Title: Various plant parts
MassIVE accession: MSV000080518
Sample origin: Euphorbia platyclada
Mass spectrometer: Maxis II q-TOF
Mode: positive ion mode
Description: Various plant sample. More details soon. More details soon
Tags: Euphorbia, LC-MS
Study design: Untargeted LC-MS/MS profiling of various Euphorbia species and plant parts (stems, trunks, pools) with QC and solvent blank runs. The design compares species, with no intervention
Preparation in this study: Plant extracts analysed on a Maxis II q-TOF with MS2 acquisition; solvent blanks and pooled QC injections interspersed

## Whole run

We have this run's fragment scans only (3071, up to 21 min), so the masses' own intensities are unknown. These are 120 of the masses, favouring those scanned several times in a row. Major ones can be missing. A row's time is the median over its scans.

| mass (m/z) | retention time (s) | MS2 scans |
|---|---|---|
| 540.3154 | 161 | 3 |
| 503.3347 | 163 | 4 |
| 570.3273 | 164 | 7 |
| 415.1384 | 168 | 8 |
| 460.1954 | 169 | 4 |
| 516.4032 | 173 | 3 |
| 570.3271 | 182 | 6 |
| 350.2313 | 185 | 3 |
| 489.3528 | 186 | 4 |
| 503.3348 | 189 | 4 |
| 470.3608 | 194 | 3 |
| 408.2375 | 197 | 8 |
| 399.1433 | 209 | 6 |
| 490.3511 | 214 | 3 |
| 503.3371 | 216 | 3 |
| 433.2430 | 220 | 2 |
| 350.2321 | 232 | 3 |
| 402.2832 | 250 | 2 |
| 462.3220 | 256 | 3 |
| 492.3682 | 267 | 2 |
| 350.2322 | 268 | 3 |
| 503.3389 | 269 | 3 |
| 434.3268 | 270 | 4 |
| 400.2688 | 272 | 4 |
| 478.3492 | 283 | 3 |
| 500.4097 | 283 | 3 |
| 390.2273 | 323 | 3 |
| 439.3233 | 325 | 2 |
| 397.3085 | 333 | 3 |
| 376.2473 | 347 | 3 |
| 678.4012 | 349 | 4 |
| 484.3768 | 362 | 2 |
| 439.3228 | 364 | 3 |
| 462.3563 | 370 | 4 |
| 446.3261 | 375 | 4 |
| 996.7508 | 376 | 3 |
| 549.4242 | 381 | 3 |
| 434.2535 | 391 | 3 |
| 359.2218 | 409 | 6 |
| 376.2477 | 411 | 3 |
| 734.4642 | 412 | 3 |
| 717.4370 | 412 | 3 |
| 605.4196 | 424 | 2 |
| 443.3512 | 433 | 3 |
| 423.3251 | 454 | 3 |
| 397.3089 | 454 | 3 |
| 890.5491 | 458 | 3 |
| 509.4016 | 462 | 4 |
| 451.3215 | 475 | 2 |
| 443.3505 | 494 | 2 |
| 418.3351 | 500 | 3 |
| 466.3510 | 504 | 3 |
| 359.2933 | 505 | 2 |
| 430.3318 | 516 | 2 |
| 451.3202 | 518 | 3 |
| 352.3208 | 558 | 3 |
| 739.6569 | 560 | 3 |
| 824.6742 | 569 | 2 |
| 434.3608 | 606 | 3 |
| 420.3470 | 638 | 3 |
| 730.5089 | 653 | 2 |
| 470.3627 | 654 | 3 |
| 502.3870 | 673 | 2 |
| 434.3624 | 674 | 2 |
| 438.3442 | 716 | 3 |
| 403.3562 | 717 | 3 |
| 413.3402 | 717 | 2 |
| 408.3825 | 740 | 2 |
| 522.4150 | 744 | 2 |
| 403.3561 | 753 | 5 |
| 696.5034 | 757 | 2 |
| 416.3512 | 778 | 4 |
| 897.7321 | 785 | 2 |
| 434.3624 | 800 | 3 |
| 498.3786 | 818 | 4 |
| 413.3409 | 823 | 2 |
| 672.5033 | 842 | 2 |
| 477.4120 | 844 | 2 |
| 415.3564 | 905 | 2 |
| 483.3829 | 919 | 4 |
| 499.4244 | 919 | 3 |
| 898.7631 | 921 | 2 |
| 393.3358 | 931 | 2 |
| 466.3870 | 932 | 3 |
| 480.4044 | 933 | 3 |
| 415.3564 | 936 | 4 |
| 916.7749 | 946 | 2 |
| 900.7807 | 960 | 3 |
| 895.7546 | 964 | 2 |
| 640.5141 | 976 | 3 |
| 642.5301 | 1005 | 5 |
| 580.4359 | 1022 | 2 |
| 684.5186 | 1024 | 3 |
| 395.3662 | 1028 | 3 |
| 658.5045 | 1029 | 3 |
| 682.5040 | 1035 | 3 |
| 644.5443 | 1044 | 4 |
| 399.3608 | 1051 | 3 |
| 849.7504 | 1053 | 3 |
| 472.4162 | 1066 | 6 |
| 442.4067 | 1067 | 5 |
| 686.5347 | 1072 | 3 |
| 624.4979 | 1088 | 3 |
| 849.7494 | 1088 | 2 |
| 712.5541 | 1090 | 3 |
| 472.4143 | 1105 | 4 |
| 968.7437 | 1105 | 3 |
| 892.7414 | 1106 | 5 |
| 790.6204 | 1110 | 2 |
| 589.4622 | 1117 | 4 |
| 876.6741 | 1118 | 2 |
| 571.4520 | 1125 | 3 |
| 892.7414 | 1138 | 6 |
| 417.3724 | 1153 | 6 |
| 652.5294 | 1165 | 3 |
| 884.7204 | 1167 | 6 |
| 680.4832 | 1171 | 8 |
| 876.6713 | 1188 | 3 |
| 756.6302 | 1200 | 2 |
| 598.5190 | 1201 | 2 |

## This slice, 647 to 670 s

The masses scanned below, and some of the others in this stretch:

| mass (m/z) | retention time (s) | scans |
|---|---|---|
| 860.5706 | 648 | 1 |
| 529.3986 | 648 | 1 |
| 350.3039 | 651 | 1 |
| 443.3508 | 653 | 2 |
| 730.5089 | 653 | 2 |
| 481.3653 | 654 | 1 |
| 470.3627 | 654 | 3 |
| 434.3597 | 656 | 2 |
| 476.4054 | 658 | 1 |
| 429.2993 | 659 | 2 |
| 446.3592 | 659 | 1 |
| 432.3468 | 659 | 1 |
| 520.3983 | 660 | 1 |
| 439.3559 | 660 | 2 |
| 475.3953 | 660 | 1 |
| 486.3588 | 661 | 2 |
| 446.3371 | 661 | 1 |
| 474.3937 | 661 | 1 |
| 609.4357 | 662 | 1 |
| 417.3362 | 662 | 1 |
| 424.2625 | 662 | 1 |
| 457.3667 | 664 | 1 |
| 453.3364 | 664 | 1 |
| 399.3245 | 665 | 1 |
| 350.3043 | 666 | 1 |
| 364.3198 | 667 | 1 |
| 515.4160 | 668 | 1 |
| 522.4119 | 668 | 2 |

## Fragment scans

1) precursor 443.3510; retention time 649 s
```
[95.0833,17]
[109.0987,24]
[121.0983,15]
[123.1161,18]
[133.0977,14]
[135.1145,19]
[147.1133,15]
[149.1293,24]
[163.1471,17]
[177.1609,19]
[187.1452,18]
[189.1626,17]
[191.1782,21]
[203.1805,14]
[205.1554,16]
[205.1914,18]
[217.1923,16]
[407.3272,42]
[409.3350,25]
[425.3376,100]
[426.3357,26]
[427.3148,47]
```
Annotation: Losses from the precursor: H2O to 425.3376, 2 H2O to 407.3272. Ranked ion formulas (unconfirmed): C24H47N2O5+ 0.25.

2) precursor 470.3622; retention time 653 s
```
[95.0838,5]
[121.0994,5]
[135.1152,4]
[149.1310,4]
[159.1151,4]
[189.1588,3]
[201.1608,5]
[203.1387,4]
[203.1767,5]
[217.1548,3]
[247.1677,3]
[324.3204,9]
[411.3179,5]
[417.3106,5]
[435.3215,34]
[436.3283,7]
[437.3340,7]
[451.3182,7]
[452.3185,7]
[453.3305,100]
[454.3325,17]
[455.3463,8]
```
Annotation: Likely formula C30H44O3 ([M+NH4]+, ion C30H48NO3+).
Annotated peaks: 95.0838 C7H11+ | 159.1151 C12H15+ | 417.3106 C30H41O+ (2 H2O + NH3 lost) | 435.3215 C30H43O2+ (H2O + NH3 lost) | 453.3305 C30H45O3+ (NH3 lost)

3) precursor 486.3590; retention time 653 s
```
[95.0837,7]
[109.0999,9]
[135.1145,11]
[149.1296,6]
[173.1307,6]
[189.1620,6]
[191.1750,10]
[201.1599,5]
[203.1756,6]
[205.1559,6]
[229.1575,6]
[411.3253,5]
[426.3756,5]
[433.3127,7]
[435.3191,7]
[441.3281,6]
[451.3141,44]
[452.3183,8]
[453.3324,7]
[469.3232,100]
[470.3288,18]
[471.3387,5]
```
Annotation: Likely formula C30H44O4 ([M+NH4]+, ion C30H48NO4+).

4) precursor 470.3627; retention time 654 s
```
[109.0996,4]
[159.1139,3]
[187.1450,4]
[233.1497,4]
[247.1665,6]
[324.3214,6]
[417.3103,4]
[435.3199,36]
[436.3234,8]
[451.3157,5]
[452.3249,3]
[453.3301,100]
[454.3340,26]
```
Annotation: Likely formula C30H44O3 ([M+NH4]+, ion C30H48NO3+).
Annotated peaks: 247.1665 C16H23O2+ | 435.3199 C30H43O2+ (H2O + NH3 lost) | 453.3301 C30H45O3+ (NH3 lost)

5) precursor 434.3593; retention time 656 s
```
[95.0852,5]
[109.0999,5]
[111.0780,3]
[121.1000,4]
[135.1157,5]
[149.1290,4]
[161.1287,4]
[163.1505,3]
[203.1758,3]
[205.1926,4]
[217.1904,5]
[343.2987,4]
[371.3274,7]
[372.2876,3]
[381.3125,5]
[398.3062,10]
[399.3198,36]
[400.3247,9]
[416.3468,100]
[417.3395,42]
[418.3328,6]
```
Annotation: Composition C27H48NO3+; not identified further.
Annotated peaks: 95.0852 C7H11+ | 109.0999 C8H13+ | 135.1157 C10H15+ | 343.2987 C24H39O+ (C3H9NO2 lost) | 371.3274 C26H43O+ (CH5NO2 lost) | 381.3125 C27H41O+ (2 H2O + NH3 lost) | 416.3468 C27H46NO2+ (H2O lost) | 417.3395 C27H45O3+ (NH3 lost) | 418.3328 C26H44NO3+ (CH4 lost)

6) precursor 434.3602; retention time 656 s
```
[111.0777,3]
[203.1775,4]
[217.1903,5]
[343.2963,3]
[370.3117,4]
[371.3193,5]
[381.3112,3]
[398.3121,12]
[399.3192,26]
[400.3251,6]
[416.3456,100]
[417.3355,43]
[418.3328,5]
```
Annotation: Tentative composition C27H48NO3+. This ion alone may not settle the call.

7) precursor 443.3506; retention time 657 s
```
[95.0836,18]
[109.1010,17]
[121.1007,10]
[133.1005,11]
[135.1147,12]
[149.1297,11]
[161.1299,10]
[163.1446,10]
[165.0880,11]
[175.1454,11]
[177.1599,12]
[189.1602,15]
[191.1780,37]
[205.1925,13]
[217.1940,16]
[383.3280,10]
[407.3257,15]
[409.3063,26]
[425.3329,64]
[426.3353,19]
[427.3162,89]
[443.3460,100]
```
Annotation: Likely formula C29H46O3 ([M+H]+, ion C29H47O3+).
Annotated peaks: 95.0836 C7H11+ | 109.1010 C8H13+ | 135.1147 C10H15+ | 383.3280 C27H43O+ (C2H4O2 lost) | 407.3257 C29H43O+ (2 H2O lost) | 409.3063 C28H41O2+ | 427.3162 C28H43O3+ (CH4 lost) | 443.3460 precursor

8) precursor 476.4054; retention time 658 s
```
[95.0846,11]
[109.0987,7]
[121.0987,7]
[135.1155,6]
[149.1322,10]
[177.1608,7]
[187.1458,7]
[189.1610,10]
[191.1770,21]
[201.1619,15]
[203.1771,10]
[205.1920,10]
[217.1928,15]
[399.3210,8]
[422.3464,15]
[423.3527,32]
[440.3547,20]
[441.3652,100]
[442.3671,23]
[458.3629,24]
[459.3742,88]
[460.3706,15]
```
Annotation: Likely formula C30H50O3 ([M+NH4]+, ion C30H54NO3+).

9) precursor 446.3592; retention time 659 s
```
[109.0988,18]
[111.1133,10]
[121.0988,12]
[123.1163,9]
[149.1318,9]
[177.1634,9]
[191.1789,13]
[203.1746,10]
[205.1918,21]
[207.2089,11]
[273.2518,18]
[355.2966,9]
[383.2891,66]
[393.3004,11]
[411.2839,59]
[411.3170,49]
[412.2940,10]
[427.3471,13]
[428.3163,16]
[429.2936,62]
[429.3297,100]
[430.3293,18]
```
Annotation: Composition C28H48NO3+; not identified further. This scan alone may not settle the call.

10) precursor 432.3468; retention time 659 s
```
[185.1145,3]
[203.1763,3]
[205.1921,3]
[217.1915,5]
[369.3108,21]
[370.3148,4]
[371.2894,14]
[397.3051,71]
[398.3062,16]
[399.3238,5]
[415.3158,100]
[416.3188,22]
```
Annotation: Tentative composition C27H46NO3+. This ion alone may not settle the call.
Annotated peaks: 369.3108 C26H41O+ (CH5NO2 lost) | 371.2894 C25H39O2+ (C2H7NO lost) | 397.3051 C27H41O2+ (H2O + NH3 lost) | 415.3158 C27H43O3+ (NH3 lost)

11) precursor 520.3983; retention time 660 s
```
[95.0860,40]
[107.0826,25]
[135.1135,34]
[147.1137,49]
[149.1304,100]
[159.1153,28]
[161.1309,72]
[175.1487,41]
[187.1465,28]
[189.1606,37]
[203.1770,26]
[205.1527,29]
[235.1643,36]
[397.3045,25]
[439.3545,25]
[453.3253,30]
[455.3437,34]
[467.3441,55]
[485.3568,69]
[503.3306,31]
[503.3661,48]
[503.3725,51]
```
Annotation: Tentative composition C31H54NO5+.
Annotated peaks: 95.0860 C7H11+ | 159.1153 C12H15+ | 175.1487 C13H19+ | 187.1465 C14H19+ | 439.3545 C30H47O2+ | 485.3568 C31H49O4+ (H2O + NH3 lost) | 503.3661 C31H51O5+ (NH3 lost) | 503.3725 C31H51O5+ (NH3 lost)

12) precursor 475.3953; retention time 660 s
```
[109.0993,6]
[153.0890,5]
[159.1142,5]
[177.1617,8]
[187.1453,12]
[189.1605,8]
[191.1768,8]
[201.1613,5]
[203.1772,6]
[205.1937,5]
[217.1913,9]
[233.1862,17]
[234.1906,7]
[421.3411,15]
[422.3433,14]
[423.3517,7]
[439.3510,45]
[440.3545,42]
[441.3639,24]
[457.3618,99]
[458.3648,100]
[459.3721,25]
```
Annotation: Tentative composition C30H52NO3+. What was isolated is the M+1 isotope of that ion.

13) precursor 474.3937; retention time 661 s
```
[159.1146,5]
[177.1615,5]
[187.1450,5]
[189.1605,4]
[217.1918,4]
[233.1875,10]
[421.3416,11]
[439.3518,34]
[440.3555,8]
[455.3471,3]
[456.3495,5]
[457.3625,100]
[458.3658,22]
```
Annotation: Likely formula C30H48O3 ([M+NH4]+, ion C30H52NO3+).
Annotated peaks: 159.1146 C12H15+ | 233.1875 C16H25O+ | 421.3416 C30H45O+ (2 H2O + NH3 lost) | 439.3518 C30H47O2+ (H2O + NH3 lost) | 457.3625 C30H49O3+ (NH3 lost)

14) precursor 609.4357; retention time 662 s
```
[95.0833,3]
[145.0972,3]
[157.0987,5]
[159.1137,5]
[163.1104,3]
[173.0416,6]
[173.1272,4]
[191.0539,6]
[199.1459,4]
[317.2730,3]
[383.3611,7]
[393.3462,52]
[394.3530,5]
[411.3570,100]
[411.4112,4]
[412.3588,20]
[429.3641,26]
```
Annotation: Tentative composition C35H61O8+. This ion alone may not settle the call.
Annotated peaks: 191.0539 C7H11O6+ | 411.3570 C29H47O+ (C6H14O7 lost)

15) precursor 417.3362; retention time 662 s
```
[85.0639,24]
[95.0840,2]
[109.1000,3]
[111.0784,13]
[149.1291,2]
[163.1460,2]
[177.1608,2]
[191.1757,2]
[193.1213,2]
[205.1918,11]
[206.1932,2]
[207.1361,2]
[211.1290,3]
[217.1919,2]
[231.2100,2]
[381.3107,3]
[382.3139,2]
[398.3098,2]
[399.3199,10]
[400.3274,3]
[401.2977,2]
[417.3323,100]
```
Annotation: Composition C27H45O3+; not identified further. This scan alone may not settle the call.
Annotated peaks: 85.0639 C5H9O+ | 95.0840 C7H11+ | 109.1000 C8H13+ | 111.0784 C7H11O+ | 163.1460 C12H19+ | 193.1213 C12H17O2+ | 207.1361 C13H19O2+ | 231.2100 C17H27+ (C10H18O3 lost) | 381.3107 C27H41O+ (2 H2O lost) | 417.3323 precursor

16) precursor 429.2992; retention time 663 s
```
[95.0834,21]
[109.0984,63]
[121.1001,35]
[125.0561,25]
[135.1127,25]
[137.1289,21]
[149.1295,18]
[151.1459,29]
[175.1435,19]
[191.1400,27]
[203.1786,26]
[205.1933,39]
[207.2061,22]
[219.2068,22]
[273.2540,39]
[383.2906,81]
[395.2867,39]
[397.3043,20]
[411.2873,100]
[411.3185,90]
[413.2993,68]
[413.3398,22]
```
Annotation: Tentative composition C27H41O4+. This scan alone may not settle the call.

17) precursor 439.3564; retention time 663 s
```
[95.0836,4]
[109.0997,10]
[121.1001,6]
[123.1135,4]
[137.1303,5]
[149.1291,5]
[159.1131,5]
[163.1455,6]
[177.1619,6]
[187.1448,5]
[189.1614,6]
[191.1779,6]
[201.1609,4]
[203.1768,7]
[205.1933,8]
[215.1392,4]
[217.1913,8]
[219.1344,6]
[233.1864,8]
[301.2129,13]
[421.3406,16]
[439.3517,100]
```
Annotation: Composition C30H47O2+; not identified further. Likely class: Prenol lipids.
Annotated peaks: 95.0836 C7H11+ | 109.0997 C8H13+ | 301.2129 C20H29O2+ (C10H18 lost) | 421.3406 C30H45O+ (H2O lost) | 439.3517 precursor

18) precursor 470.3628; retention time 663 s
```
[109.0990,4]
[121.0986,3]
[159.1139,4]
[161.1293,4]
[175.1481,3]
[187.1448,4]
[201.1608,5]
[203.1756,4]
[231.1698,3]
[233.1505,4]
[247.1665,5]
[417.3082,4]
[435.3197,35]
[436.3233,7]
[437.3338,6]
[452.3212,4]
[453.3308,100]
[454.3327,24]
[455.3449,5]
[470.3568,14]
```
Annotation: Likely formula C30H44O3 ([M+NH4]+, ion C30H48NO3+).
Annotated peaks: 247.1665 C16H23O2+ | 435.3197 C30H43O2+ (H2O + NH3 lost) | 453.3308 C30H45O3+ (NH3 lost) | 470.3568 precursor

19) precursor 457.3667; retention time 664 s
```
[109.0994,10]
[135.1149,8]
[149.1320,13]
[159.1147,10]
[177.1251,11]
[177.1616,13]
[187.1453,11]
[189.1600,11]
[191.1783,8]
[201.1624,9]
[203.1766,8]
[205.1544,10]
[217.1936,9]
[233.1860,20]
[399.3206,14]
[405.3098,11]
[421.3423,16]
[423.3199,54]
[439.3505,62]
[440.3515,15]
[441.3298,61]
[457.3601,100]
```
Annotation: Losses from the precursor: 2 H2O to 421.3423. Ranked ion formulas (unconfirmed): C25H49N2O5+ 0.09.

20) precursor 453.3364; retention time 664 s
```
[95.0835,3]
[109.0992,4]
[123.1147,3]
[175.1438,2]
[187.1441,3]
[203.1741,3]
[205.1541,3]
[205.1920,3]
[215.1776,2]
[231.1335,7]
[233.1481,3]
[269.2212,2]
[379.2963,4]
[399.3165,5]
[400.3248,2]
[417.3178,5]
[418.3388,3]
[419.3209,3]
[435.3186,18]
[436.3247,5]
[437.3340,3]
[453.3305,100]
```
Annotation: Tentative composition C30H45O3+.

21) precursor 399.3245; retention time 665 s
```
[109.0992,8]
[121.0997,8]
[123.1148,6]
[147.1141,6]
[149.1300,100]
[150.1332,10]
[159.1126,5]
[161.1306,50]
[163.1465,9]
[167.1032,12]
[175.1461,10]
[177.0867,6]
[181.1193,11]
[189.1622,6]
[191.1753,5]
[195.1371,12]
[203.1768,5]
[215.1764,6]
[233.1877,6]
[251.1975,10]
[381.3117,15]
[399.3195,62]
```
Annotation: Losses from the precursor: H2O to 381.3117. Ranked ion formulas (unconfirmed): C22H43N2O4+ 0.62. The first would be C22H42N2O4 as [M+H]+. Under C22H43N2O4+: assigned ions: 381.3117 C22H41N2O3+, 233.1877 C11H25N2O3+, 195.1371 C12H19O2+, 181.1193 C6H17N2O4+, 177.0867 C6H13N2O4+, 175.1461 C13H19+, 167.1032 C5H15N2O4+, 163.1465 C12H19+, 159.1126 C7H15N2O2+, 147.1141 C6H15N2O2+, 123.1148 C9H15+, 109.0992 C8H13+.

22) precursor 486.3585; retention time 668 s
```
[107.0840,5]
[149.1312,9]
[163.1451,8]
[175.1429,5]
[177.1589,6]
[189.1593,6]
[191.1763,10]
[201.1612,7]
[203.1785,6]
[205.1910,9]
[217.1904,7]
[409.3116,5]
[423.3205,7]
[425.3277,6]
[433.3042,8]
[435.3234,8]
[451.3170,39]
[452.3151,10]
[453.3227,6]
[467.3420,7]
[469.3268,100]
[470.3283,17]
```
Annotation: Losses from the precursor: H2O + NH3 to 451.3170.

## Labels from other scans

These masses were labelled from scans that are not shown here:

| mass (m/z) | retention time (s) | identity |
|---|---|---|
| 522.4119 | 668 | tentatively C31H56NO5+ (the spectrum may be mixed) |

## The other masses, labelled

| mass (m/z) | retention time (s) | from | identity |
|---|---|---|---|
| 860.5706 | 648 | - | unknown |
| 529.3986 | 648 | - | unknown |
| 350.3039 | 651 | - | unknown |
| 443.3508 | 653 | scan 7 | probably C29H46O3 [M+H]+ |
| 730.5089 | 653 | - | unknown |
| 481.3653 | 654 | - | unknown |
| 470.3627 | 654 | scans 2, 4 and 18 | probably C30H44O3 [M+NH4]+ |
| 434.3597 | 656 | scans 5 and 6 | C27H48NO3+ |
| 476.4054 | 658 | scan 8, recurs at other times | probably C30H50O3 [M+NH4]+ (perhaps background, or a peak's tail) |
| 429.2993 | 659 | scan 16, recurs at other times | tentatively C27H41O4+ (perhaps background, or a peak's tail) |
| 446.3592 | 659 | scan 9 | probably C28H48NO3+ |
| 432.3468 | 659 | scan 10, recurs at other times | tentatively C27H46NO3+ (perhaps background, or a peak's tail) |
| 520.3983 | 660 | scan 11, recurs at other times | tentatively C31H54NO5+ (perhaps background, or a peak's tail) |
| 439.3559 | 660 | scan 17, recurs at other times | C30H47O2+ (perhaps background, or a peak's tail) |
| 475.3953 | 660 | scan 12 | perhaps an isotope peak of C30H52NO3+ |
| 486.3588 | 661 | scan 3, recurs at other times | probably C30H44O4 [M+NH4]+ (perhaps background, or a peak's tail) |
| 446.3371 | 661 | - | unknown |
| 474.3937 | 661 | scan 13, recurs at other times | probably C30H48O3 [M+NH4]+ (perhaps background, or a peak's tail) |
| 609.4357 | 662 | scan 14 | tentatively C35H61O8+ |
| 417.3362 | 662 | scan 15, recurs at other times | probably C27H45O3+ (perhaps background, or a peak's tail) |
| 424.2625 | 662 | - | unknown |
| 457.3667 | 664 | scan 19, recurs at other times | unknown (perhaps background, or a peak's tail) |
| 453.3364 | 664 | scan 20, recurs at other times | tentatively C30H45O3+ (perhaps background, or a peak's tail) |
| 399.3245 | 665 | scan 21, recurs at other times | unknown (perhaps background, or a peak's tail) |
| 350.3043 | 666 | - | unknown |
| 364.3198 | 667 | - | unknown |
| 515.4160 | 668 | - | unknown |